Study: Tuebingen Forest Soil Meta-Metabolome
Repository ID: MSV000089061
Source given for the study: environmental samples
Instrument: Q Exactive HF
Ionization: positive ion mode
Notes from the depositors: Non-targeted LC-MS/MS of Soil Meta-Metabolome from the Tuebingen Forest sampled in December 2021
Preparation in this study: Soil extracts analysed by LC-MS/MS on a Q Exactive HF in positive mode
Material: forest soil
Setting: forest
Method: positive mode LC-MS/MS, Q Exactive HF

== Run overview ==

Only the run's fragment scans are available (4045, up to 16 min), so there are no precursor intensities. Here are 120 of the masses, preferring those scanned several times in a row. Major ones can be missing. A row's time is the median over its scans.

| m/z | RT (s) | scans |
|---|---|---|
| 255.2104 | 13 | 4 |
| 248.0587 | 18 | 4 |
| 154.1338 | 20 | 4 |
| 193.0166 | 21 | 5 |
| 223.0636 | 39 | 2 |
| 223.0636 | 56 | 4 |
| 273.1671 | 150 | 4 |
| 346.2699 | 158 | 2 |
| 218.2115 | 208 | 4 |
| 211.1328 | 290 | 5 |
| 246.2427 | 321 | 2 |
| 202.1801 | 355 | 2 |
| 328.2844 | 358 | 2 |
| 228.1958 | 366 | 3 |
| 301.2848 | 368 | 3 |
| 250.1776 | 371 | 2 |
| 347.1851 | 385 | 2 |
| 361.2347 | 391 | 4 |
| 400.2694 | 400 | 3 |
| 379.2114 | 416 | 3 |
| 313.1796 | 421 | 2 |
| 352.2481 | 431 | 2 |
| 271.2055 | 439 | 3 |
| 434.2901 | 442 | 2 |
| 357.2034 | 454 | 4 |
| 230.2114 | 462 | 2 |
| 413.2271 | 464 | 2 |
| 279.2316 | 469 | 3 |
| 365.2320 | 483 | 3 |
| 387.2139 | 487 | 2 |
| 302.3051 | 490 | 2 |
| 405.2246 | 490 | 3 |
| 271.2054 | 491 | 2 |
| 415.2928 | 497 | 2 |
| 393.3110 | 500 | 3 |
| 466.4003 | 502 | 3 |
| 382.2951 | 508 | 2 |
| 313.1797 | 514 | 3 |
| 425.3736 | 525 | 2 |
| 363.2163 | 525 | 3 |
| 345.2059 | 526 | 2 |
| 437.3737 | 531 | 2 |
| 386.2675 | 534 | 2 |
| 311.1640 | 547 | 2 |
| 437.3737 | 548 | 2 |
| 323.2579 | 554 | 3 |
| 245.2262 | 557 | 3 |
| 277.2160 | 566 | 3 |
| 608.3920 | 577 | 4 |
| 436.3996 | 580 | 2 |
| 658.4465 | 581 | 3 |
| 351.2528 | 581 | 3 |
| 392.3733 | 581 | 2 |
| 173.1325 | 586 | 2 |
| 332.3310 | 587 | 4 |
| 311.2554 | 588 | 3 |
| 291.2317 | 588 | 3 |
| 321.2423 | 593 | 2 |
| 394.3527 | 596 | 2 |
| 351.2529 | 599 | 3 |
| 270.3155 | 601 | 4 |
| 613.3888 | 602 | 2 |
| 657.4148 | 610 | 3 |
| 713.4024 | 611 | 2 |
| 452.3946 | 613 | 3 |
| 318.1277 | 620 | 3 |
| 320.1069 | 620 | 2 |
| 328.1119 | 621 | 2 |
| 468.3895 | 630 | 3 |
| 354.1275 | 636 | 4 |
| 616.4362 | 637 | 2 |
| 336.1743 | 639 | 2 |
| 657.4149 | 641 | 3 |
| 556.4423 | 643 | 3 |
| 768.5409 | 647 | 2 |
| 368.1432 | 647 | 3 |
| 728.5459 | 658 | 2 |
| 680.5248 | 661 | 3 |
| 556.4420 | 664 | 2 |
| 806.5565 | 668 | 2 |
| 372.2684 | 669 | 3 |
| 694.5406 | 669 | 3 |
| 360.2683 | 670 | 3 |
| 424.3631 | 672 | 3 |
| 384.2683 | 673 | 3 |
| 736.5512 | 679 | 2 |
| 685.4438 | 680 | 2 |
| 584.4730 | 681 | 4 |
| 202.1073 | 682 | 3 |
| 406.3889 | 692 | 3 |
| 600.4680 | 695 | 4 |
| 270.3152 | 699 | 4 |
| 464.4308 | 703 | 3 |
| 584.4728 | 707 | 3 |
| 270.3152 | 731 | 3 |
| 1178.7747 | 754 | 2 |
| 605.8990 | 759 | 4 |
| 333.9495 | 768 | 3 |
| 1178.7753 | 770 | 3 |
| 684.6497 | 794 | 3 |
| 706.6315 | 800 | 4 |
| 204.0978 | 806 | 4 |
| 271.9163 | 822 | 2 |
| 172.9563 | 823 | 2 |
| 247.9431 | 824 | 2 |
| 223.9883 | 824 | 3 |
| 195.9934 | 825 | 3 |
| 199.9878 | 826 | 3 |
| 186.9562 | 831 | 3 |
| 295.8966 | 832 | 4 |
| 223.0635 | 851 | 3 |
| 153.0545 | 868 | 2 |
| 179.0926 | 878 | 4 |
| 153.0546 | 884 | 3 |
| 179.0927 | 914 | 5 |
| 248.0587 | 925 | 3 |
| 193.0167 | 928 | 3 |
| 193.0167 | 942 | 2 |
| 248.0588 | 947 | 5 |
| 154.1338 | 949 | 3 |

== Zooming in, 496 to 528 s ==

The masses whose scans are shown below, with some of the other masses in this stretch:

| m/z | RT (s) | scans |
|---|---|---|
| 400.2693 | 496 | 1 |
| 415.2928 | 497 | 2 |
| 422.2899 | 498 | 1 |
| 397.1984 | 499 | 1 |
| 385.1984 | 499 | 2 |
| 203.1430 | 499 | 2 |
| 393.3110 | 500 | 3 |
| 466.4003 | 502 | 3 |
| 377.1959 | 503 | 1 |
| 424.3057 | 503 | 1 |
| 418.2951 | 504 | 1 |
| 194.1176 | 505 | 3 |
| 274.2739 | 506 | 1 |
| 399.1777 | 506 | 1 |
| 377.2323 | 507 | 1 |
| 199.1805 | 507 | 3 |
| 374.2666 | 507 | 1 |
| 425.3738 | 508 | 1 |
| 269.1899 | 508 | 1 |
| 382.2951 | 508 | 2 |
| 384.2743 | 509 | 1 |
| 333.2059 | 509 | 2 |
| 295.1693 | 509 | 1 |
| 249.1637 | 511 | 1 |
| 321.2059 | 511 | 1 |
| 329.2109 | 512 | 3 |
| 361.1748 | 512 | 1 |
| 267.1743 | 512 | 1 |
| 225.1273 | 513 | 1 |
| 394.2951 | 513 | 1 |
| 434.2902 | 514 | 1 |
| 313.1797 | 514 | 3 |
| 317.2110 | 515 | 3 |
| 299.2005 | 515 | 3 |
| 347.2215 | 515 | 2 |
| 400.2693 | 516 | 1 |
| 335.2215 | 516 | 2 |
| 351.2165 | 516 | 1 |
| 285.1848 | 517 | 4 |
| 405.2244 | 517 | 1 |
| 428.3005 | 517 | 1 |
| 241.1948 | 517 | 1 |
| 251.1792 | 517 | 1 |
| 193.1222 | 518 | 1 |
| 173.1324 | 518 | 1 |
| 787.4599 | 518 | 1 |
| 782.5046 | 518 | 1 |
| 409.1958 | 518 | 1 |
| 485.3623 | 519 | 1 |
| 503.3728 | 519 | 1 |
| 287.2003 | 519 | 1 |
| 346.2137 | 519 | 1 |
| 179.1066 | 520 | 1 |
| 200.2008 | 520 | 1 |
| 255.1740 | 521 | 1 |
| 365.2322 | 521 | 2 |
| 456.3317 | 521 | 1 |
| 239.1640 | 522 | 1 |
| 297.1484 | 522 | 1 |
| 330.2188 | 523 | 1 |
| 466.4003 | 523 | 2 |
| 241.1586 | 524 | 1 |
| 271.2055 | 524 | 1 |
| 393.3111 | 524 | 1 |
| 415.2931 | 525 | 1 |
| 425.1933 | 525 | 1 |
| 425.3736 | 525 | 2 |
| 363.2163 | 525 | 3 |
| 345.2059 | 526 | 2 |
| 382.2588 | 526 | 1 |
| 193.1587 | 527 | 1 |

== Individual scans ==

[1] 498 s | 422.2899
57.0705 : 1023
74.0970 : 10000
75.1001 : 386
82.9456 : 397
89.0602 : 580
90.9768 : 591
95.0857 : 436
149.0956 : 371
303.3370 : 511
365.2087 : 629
Candidate ion formulas, none certain: C24H40NO5+, score 0.65. If C24H40NO5+: fragment formulas: 95.0857 C7H11+, 74.0970 C4H12N+, 57.0705 C4H9+. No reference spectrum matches.

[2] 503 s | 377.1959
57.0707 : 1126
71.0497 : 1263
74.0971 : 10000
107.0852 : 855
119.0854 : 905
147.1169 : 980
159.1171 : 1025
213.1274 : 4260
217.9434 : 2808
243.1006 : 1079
Small ions: 159.1171 C12H15+, 147.1169 C11H15+, 119.0854 C9H11+, 71.0497 C4H7O+. No confident formula. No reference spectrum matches.

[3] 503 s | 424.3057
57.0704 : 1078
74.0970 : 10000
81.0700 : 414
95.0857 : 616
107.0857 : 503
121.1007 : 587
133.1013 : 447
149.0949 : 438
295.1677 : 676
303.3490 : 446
Ion formula C24H42NO5+; adduct and structure open.
Fragment ions: 57.0704 C4H9+; 74.0970 C4H12N+; 81.0700 C6H9+; 95.0857 C7H11+; 107.0857 C8H11+

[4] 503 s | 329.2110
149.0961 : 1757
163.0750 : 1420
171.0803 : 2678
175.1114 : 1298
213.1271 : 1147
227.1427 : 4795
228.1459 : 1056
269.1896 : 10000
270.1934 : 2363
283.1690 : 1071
Ion formula C21H29O3+; adduct and structure open.
Fragment ions: 149.0961 C10H13O+; 163.0750 C10H11O2+; 171.0803 C12H11O+; 175.1114 C12H15O+; 213.1271 C15H17O+; 227.1427 C16H19O+; 269.1896 C19H25O+ loss of C2H4O2; 283.1690 C19H23O2+ loss of C2H6O

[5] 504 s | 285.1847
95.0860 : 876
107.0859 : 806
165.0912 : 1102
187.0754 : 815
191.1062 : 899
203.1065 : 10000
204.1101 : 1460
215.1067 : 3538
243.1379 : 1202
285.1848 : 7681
Ion formula C19H25O2+; adduct and structure open.
Fragment ions: 95.0860 C7H11+; 107.0859 C8H11+; 165.0912 C10H13O2+; 187.0754 C12H11O2+ loss of C7H14; 191.1062 C12H15O2+ loss of C7H10; 203.1065 C13H15O2+ loss of C6H10; 215.1067 C14H15O2+ loss of C5H10; 243.1379 C16H19O2+ loss of C3H6; 285.1848 precursor

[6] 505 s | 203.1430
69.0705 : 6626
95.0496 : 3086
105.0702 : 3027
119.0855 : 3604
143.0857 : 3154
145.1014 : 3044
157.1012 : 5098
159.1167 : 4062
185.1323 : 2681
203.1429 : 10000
Ion formula C14H19O+; adduct and structure open.
Fragment ions: 69.0705 C5H9+; 95.0496 C6H7O+; 105.0702 C8H9+ loss of C6H10O; 119.0855 C9H11+ loss of C5H8O; 143.0857 C11H11+ loss of C3H8O; 145.1014 C11H13+ loss of C3H6O; 157.1012 C12H13+ loss of C2H6O; 159.1167 C12H15+ loss of C2H4O; 185.1323 C14H17+ loss of H2O; 203.1429 precursor

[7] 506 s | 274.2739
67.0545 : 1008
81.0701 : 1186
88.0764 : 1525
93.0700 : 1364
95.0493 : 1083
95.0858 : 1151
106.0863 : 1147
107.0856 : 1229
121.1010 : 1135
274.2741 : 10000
Ion formula C16H36NO2+; adduct and structure open.
Fragment ions: 67.0545 C5H7+; 81.0701 C6H9+; 93.0700 C7H9+; 95.0858 C7H11+; 107.0856 C8H11+; 274.2741 precursor

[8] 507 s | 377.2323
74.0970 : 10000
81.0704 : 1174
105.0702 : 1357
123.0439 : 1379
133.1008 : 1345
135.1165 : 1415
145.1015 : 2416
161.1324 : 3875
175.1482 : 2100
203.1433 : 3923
Ion formula C22H33O5+; adduct and structure open.
Fragment ions: 81.0704 C6H9+; 105.0702 C8H9+; 123.0439 C7H7O2+; 135.1165 C10H15+; 145.1015 C11H13+; 161.1324 C12H17+; 175.1482 C13H19+; 203.1433 C14H19O+

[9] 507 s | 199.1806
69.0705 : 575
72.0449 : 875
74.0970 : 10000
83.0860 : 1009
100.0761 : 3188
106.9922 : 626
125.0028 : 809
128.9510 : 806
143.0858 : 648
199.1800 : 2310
Likely formula C11H22N2O ([M+H]+, ion C11H23N2O+).
Fragment ions: 69.0705 C5H9+; 72.0449 C3H6NO+; 74.0970 C4H12N+; 83.0860 C6H11+; 100.0761 C5H10NO+ loss of C6H13N; 199.1800 precursor
Structure candidates for C11H22N2O [M+H]+, most likely first: 3-cyclohexyl-1,1-diethylurea, CCN(CC)C(=O)NC1CCCCC1 (0.45); something else (0.55)

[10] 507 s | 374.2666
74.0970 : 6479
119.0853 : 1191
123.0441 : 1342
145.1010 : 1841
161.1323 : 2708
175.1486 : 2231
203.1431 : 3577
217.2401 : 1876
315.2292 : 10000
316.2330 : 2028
Tentative composition C21H37NNaO3+. This ion alone may not settle the call.
Fragment ions: 74.0970 C4H12N+; 119.0853 C9H11+; 123.0441 C7H7O2+; 145.1010 C11H13+; 161.1323 C12H17+; 175.1486 C13H19+; 203.1431 C14H19O+; 315.2292 C19H32NaO2+ loss of C2H5NO

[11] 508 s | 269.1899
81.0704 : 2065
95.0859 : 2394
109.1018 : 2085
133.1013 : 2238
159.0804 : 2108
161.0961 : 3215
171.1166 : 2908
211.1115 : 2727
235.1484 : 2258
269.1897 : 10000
Ion formula C19H25O+; adduct and structure open.
Fragment ions: 81.0704 C6H9+; 95.0859 C7H11+; 109.1018 C8H13+; 159.0804 C11H11O+; 161.0961 C11H13O+; 171.1166 C13H15+ loss of C6H10O; 211.1115 C15H15O+ loss of C4H10; 235.1484 C18H19+; 269.1897 precursor

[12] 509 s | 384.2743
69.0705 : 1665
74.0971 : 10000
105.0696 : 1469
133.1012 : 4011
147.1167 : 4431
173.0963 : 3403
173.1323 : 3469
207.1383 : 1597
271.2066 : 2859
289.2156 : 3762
Ion formula C21H38NO5+; adduct and structure open.
Fragment ions: 69.0705 C5H9+; 105.0696 C8H9+; 147.1167 C11H15+; 173.0963 C12H13O+; 173.1323 C13H17+; 207.1383 C13H19O2+; 271.2066 C19H27O+; 289.2156 C19H29O2+

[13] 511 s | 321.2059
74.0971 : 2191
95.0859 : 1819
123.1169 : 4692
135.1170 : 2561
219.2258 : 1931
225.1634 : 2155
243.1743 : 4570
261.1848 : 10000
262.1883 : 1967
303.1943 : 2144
Likely formula C19H28O4 ([M+H]+, ion C19H29O4+).
Fragment ions: 95.0859 C7H11+; 123.1169 C9H15+; 135.1170 C10H15+; 225.1634 C17H21+; 243.1743 C17H23O+ loss of C2H6O3; 261.1848 C17H25O2+ loss of C2H4O2

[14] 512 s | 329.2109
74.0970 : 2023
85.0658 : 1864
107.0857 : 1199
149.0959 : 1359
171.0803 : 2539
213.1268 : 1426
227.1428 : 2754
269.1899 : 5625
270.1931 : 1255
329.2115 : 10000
Ion formula C21H29O3+; adduct and structure open.
Fragment ions: 85.0658 C5H9O+; 107.0857 C8H11+; 149.0959 C10H13O+; 171.0803 C12H11O+; 213.1268 C15H17O+; 227.1428 C16H19O+; 269.1899 C19H25O+ loss of C2H4O2; 329.2115 precursor

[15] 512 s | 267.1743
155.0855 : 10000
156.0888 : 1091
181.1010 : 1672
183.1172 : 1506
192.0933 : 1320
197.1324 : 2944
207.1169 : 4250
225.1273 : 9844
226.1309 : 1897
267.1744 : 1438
Ion formula C19H23O+; adduct and structure open. Possibly formed in the source.
Fragment ions: 155.0855 C12H11+; 181.1010 C14H13+ loss of C5H10O; 183.1172 C14H15+ loss of C5H8O; 192.0933 C15H12+•; 197.1324 C15H17+ loss of C4H6O; 207.1169 C16H15+ loss of C3H8O; 225.1273 C16H17O+ loss of C3H6; 267.1744 precursor

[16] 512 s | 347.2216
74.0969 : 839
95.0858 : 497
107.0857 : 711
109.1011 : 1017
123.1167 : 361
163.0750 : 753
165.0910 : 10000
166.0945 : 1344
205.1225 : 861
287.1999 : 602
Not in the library, but it fragments like 5'-Carboxy-alpha-chromanol (Cc1c(C)c2c(c(C)c1O)CCC(C)(CCCC(C)C(=O)O)O2) offset by +26.0157 = +C2H2. Likely C21H30O4, observed as [M+H]+. The formula is firmer than the structure.
Fragment ions: 95.0858 C7H11+; 107.0857 C8H11+; 109.1011 C8H13+; 123.1167 C9H15+; 165.0910 C10H13O2+

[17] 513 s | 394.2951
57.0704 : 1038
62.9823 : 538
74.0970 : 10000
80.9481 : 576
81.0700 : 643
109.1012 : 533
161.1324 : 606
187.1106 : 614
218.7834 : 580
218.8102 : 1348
Tentative composition C23H40NO4+.
Fragment ions: 57.0704 C4H9+; 74.0970 C4H12N+; 81.0700 C6H9+; 109.1012 C8H13+; 161.1324 C12H17+

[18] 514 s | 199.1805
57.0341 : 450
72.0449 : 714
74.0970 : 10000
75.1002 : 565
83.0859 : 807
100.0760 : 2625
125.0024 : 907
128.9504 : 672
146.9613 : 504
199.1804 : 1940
Likely formula C11H22N2O ([M+H]+, ion C11H23N2O+). Class: Organic carbonic acids and derivatives.
Fragment ions: 57.0341 C3H5O+; 72.0449 C3H6NO+; 74.0970 C4H12N+; 83.0859 C6H11+; 100.0760 C5H10NO+ loss of C6H13N; 199.1804 precursor
Structure candidates for C11H22N2O [M+H]+, most likely first: 3-cyclohexyl-1,1-diethylurea, CCN(CC)C(=O)NC1CCCCC1 (0.45); something else (0.55)

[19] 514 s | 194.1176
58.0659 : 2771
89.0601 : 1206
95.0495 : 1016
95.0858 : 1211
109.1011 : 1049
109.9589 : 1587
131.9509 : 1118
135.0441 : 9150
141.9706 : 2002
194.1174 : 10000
Ion formula C11H16NO2+; adduct and structure open.
Fragment ions: 58.0659 C3H8N+; 95.0495 C6H7O+ loss of C5H9NO; 95.0858 C7H11+ loss of C4H5NO2; 109.1011 C8H13+ loss of C3H3NO2; 135.0441 C8H7O2+ loss of C3H9N; 194.1174 precursor

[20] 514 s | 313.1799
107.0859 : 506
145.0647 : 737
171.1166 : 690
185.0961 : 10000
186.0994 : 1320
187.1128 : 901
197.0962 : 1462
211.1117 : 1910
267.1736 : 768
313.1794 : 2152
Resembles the [M+H]+ spectrum of 1,4a-dimethyl-9-oxo-7-propan-2-yl-3,4,10,10a-tetrahydro-2H-phenanthrene-1-carboxylic acid (CC(C)c1ccc2c(c1)C(=O)CC1C(C)(C(=O)O)CCCC21C, m/z 315.1955); the precursor differs by -H2. Formula C20H24O3, [M+H]+. Treat the relationship as a lead only.
Fragment ions: 107.0859 C8H11+; 145.0647 C10H9O+; 171.1166 C13H15+; 185.0961 C13H13O+; 187.1128 C13H15O+; 197.0962 C14H13O+; 211.1117 C15H15O+; 313.1794 precursor

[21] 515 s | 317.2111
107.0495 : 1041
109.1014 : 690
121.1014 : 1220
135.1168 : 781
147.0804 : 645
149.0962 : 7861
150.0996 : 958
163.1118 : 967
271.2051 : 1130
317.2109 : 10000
Likely formula C20H28O3 ([M+H]+, ion C20H29O3+).
Fragment ions: 107.0495 C7H7O+; 109.1014 C8H13+; 135.1168 C10H15+; 147.0804 C10H11O+; 149.0962 C10H13O+; 163.1118 C11H15O+; 271.2051 C19H27O+ loss of CH2O2; 317.2109 precursor
Structure candidates for C20H28O3 [M+H]+, most likely first: CC(C)C1C=CC2=C(CCC3C(C)(C(=O)O)CCCC23C)C1=O (0.15); C=CC1(C)CC2CCC3C(C)(C(=O)O)CCCC3(C)C2=CC1=O (0.13); CC(C)C1=CC2=CCC3C(C)(C(=O)O)CCCC3(C)C2CC1=O (0.11); C=C1C(=O)C23CCC1CC2C1(C)CCCC(C)(C(=O)O)C1CC3 (0.07); CC1=CC23CCC4C(C)(C(=O)O)CCCC4(C)C2CC1C(=O)C3 (0.04); something else (0.50)

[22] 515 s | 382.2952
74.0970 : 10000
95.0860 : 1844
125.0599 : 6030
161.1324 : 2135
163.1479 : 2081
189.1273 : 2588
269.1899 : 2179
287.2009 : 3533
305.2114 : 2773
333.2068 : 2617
Tentative composition C22H40NO4+.
Fragment ions: 95.0860 C7H11+; 125.0599 C7H9O2+; 161.1324 C12H17+; 163.1479 C12H19+; 189.1273 C13H17O+; 269.1899 C19H25O+; 287.2009 C19H27O2+; 305.2114 C19H29O3+

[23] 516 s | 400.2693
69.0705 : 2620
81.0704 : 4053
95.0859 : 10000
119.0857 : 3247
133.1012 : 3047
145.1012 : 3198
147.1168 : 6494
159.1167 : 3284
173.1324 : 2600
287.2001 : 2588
Ion formula C21H38NO6+; adduct and structure open.
Fragment ions: 69.0705 C5H9+; 81.0704 C6H9+; 95.0859 C7H11+; 119.0857 C9H11+; 145.1012 C11H13+; 147.1168 C11H15+; 159.1167 C12H15+; 173.1324 C13H17+; 287.2001 C19H27O2+

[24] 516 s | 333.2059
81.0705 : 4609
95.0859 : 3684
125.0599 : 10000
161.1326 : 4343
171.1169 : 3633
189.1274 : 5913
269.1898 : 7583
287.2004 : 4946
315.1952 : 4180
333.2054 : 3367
Ion formula C20H29O4+; adduct and structure open.
Fragment ions: 81.0705 C6H9+; 95.0859 C7H11+; 125.0599 C7H9O2+; 161.1326 C12H17+; 171.1169 C13H15+; 189.1274 C13H17O+; 269.1898 C19H25O+ loss of CH2O2 + H2O; 287.2004 C19H27O2+ loss of CH2O2; 315.1952 C20H27O3+ loss of H2O; 333.2054 precursor

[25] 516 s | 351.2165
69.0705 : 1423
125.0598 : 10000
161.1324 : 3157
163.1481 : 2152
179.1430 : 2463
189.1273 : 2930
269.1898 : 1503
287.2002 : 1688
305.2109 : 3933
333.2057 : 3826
Ion formula C20H31O5+; adduct and structure open.
Fragment ions: 69.0705 C5H9+; 125.0598 C7H9O2+; 161.1324 C12H17+; 163.1481 C12H19+; 179.1430 C12H19O+; 189.1273 C13H17O+; 269.1898 C19H25O+; 287.2002 C19H27O2+ loss of CH2O2 + H2O; 305.2109 C19H29O3+ loss of CH2O2; 333.2057 C20H29O4+ loss of H2O

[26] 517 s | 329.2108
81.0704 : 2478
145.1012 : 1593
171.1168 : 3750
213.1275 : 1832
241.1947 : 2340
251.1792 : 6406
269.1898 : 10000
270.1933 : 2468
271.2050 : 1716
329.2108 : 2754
Ion formula C21H29O3+; adduct and structure open.
Fragment ions: 81.0704 C6H9+; 145.1012 C11H13+; 171.1168 C13H15+; 213.1275 C15H17O+; 241.1947 C18H25+ loss of C3H4O3; 251.1792 C19H23+ loss of C2H6O3; 269.1898 C19H25O+ loss of C2H4O2; 329.2108 precursor

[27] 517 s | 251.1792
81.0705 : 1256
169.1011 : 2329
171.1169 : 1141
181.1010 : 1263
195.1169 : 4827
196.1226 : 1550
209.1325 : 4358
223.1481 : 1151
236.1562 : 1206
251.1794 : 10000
Ion formula C19H23+; adduct and structure open.
Fragment ions: 81.0705 C6H9+; 169.1011 C13H13+ loss of C6H10; 171.1169 C13H15+ loss of C6H8; 181.1010 C14H13+ loss of C5H10; 195.1169 C15H15+ loss of C4H8; 209.1325 C16H17+ loss of C3H6; 223.1481 C17H19+ loss of C2H4; 236.1562 C18H20+•; 251.1794 precursor

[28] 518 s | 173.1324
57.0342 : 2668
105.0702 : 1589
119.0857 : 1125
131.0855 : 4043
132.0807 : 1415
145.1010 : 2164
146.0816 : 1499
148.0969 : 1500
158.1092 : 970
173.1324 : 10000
Ion formula C13H17+; adduct and structure open.
Fragment ions: 105.0702 C8H9+ loss of C5H8; 119.0857 C9H11+ loss of C4H6; 131.0855 C10H11+ loss of C3H6; 145.1010 C11H13+ loss of C2H4; 158.1092 C12H14+•; 173.1324 precursor

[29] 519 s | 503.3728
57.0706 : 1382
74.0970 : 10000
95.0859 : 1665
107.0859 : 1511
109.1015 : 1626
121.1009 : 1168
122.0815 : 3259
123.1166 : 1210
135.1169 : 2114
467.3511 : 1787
Tentative composition C31H51O5+.

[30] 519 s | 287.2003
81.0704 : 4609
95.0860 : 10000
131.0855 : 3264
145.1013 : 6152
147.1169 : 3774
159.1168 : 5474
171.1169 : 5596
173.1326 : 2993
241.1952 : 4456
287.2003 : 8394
Ion formula C19H27O2+; adduct and structure open.
Fragment ions: 81.0704 C6H9+; 95.0860 C7H11+; 131.0855 C10H11+; 145.1013 C11H13+; 147.1169 C11H15+; 159.1168 C12H15+; 171.1169 C13H15+; 173.1326 C13H17+; 241.1952 C18H25+ loss of CH2O2; 287.2003 precursor

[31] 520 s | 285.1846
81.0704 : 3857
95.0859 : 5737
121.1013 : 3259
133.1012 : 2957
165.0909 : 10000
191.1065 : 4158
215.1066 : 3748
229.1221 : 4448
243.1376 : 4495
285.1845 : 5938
Ion formula C19H25O2+; adduct and structure open.
Fragment ions: 81.0704 C6H9+; 95.0859 C7H11+; 165.0909 C10H13O2+; 191.1065 C12H15O2+ loss of C7H10; 215.1066 C14H15O2+ loss of C5H10; 229.1221 C15H17O2+ loss of C4H8; 243.1376 C16H19O2+ loss of C3H6; 285.1845 precursor

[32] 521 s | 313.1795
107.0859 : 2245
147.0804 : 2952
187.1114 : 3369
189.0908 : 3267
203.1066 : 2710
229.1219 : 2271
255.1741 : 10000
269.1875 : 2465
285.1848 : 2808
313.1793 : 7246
Ion formula C20H25O3+; adduct and structure open.
Fragment ions: 107.0859 C8H11+; 147.0804 C10H11O+; 187.1114 C13H15O+; 189.0908 C12H13O2+; 203.1066 C13H15O2+; 229.1219 C15H17O2+ loss of C5H8O; 255.1741 C18H23O+ loss of C2H2O2; 285.1848 C19H25O2+ loss of CO; 313.1793 precursor

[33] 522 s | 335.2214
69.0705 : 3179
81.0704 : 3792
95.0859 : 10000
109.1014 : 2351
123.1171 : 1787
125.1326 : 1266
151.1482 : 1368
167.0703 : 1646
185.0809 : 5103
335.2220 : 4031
Likely formula C20H30O4 ([M+H]+, ion C20H31O4+).
Fragment ions: 69.0705 C5H9+; 81.0704 C6H9+; 95.0859 C7H11+; 109.1014 C8H13+; 123.1171 C9H15+; 125.1326 C9H17+; 151.1482 C11H19+; 167.0703 C9H11O3+; 185.0809 C9H13O4+; 335.2220 precursor

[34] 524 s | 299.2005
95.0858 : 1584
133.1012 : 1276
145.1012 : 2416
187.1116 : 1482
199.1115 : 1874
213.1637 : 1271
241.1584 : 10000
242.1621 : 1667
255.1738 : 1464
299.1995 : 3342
Ion formula C20H27O2+; adduct and structure open.
Fragment ions: 95.0858 C7H11+; 145.1012 C11H13+; 187.1116 C13H15O+; 199.1115 C14H15O+; 213.1637 C16H21+ loss of C4H6O2; 241.1584 C17H21O+ loss of C3H6O; 255.1738 C18H23O+ loss of C2H4O; 299.1995 precursor
Structure candidates for C20H28O3 [M+H-H2O]+, most likely first: CC(C)(O)c1ccc2c(c1)CCC1C(C)(C(=O)O)CCCC21C (0.14); something else (0.86)

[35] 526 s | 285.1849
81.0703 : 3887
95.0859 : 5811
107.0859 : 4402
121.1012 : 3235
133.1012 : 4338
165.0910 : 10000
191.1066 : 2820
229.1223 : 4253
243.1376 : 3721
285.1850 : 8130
Ion formula C19H25O2+; adduct and structure open.
Fragment ions: 81.0703 C6H9+; 95.0859 C7H11+; 107.0859 C8H11+; 165.0910 C10H13O2+; 191.1066 C12H15O2+ loss of C7H10; 229.1223 C15H17O2+ loss of C4H8; 243.1376 C16H19O2+ loss of C3H6; 285.1850 precursor

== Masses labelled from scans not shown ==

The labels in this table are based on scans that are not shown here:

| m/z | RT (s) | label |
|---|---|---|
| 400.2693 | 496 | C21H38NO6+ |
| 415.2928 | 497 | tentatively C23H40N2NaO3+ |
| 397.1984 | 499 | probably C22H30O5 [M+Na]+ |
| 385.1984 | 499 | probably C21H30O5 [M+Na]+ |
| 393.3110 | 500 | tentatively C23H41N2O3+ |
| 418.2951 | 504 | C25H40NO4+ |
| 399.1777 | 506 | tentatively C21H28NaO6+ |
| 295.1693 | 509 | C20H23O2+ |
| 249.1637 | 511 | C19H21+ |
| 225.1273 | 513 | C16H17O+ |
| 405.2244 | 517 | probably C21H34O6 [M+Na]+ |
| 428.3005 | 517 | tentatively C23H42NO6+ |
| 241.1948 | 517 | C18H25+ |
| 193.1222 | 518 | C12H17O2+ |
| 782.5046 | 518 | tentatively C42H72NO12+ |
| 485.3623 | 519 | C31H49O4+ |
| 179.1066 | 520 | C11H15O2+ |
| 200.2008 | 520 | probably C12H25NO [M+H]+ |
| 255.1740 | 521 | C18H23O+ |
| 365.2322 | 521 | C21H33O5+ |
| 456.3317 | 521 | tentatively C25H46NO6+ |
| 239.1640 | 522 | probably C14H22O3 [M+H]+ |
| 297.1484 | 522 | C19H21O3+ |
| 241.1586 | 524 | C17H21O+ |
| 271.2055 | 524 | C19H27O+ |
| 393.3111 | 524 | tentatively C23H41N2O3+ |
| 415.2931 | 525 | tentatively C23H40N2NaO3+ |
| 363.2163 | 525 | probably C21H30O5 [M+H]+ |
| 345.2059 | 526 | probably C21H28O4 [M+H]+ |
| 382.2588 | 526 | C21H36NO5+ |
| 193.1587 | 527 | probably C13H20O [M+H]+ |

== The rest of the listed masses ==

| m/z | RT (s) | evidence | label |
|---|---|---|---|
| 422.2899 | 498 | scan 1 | not assigned |
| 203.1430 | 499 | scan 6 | C14H19O+ |
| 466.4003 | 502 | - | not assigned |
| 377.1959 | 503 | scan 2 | not assigned |
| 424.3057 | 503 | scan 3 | C24H42NO5+ |
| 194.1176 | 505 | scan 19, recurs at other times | C11H16NO2+ (perhaps background, or a peak's tail) |
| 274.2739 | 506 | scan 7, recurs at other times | C16H36NO2+ (perhaps background, or a peak's tail) |
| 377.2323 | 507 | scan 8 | C22H33O5+ |
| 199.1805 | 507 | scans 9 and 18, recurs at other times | probably C11H22N2O [M+H]+ (perhaps background, or a peak's tail) |
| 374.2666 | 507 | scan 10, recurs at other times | tentatively C21H37NNaO3+ (perhaps background, or a peak's tail) |
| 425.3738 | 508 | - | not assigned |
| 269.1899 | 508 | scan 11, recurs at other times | C19H25O+ (perhaps background, or a peak's tail) |
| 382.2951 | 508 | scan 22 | tentatively C22H40NO4+ |
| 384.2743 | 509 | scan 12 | C21H38NO5+ |
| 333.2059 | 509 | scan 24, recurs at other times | C20H29O4+ (perhaps background, or a peak's tail) |
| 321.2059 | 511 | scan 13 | probably C19H28O4 [M+H]+ |
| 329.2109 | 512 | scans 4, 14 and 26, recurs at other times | C21H29O3+ (perhaps background, or a peak's tail) |
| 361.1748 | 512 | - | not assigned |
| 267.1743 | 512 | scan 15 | C19H23O+ |
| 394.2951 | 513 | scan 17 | tentatively C23H40NO4+ |
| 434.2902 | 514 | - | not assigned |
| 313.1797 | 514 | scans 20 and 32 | probably C20H24O3 [M+H]+ |
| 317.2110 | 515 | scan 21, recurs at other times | probably C20H28O3 [M+H]+ (perhaps background, or a peak's tail) |
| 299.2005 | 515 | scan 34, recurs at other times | C20H27O2+ (perhaps background, or a peak's tail) |
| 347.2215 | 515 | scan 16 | probably C21H30O4 [M+H]+ |
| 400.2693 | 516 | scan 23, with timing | probably [M+NH4]+ of the molecule that gives 405.2244 (C21H34O6) |
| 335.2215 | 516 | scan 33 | probably C20H30O4 [M+H]+ |
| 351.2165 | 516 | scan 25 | C20H31O5+ |
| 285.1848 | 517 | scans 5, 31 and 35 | C19H25O2+ |
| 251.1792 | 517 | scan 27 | C19H23+ |
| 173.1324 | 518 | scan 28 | C13H17+ |
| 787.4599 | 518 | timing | probably [2M+Na]+ of the molecule that gives 405.2244 (C21H34O6) |
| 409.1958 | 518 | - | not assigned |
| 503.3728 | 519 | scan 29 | tentatively C31H51O5+ |
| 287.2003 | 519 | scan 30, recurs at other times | C19H27O2+ (perhaps background, or a peak's tail) |
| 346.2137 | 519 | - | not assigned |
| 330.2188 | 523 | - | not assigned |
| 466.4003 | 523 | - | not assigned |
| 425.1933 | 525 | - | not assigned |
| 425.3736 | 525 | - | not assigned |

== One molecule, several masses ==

- At 517 s, 3 masses probably come from one molecule, C21H34O6: 405.2244 [M+Na]+, 400.2693 [M+NH4]+ and 787.4599 [2M+Na]+.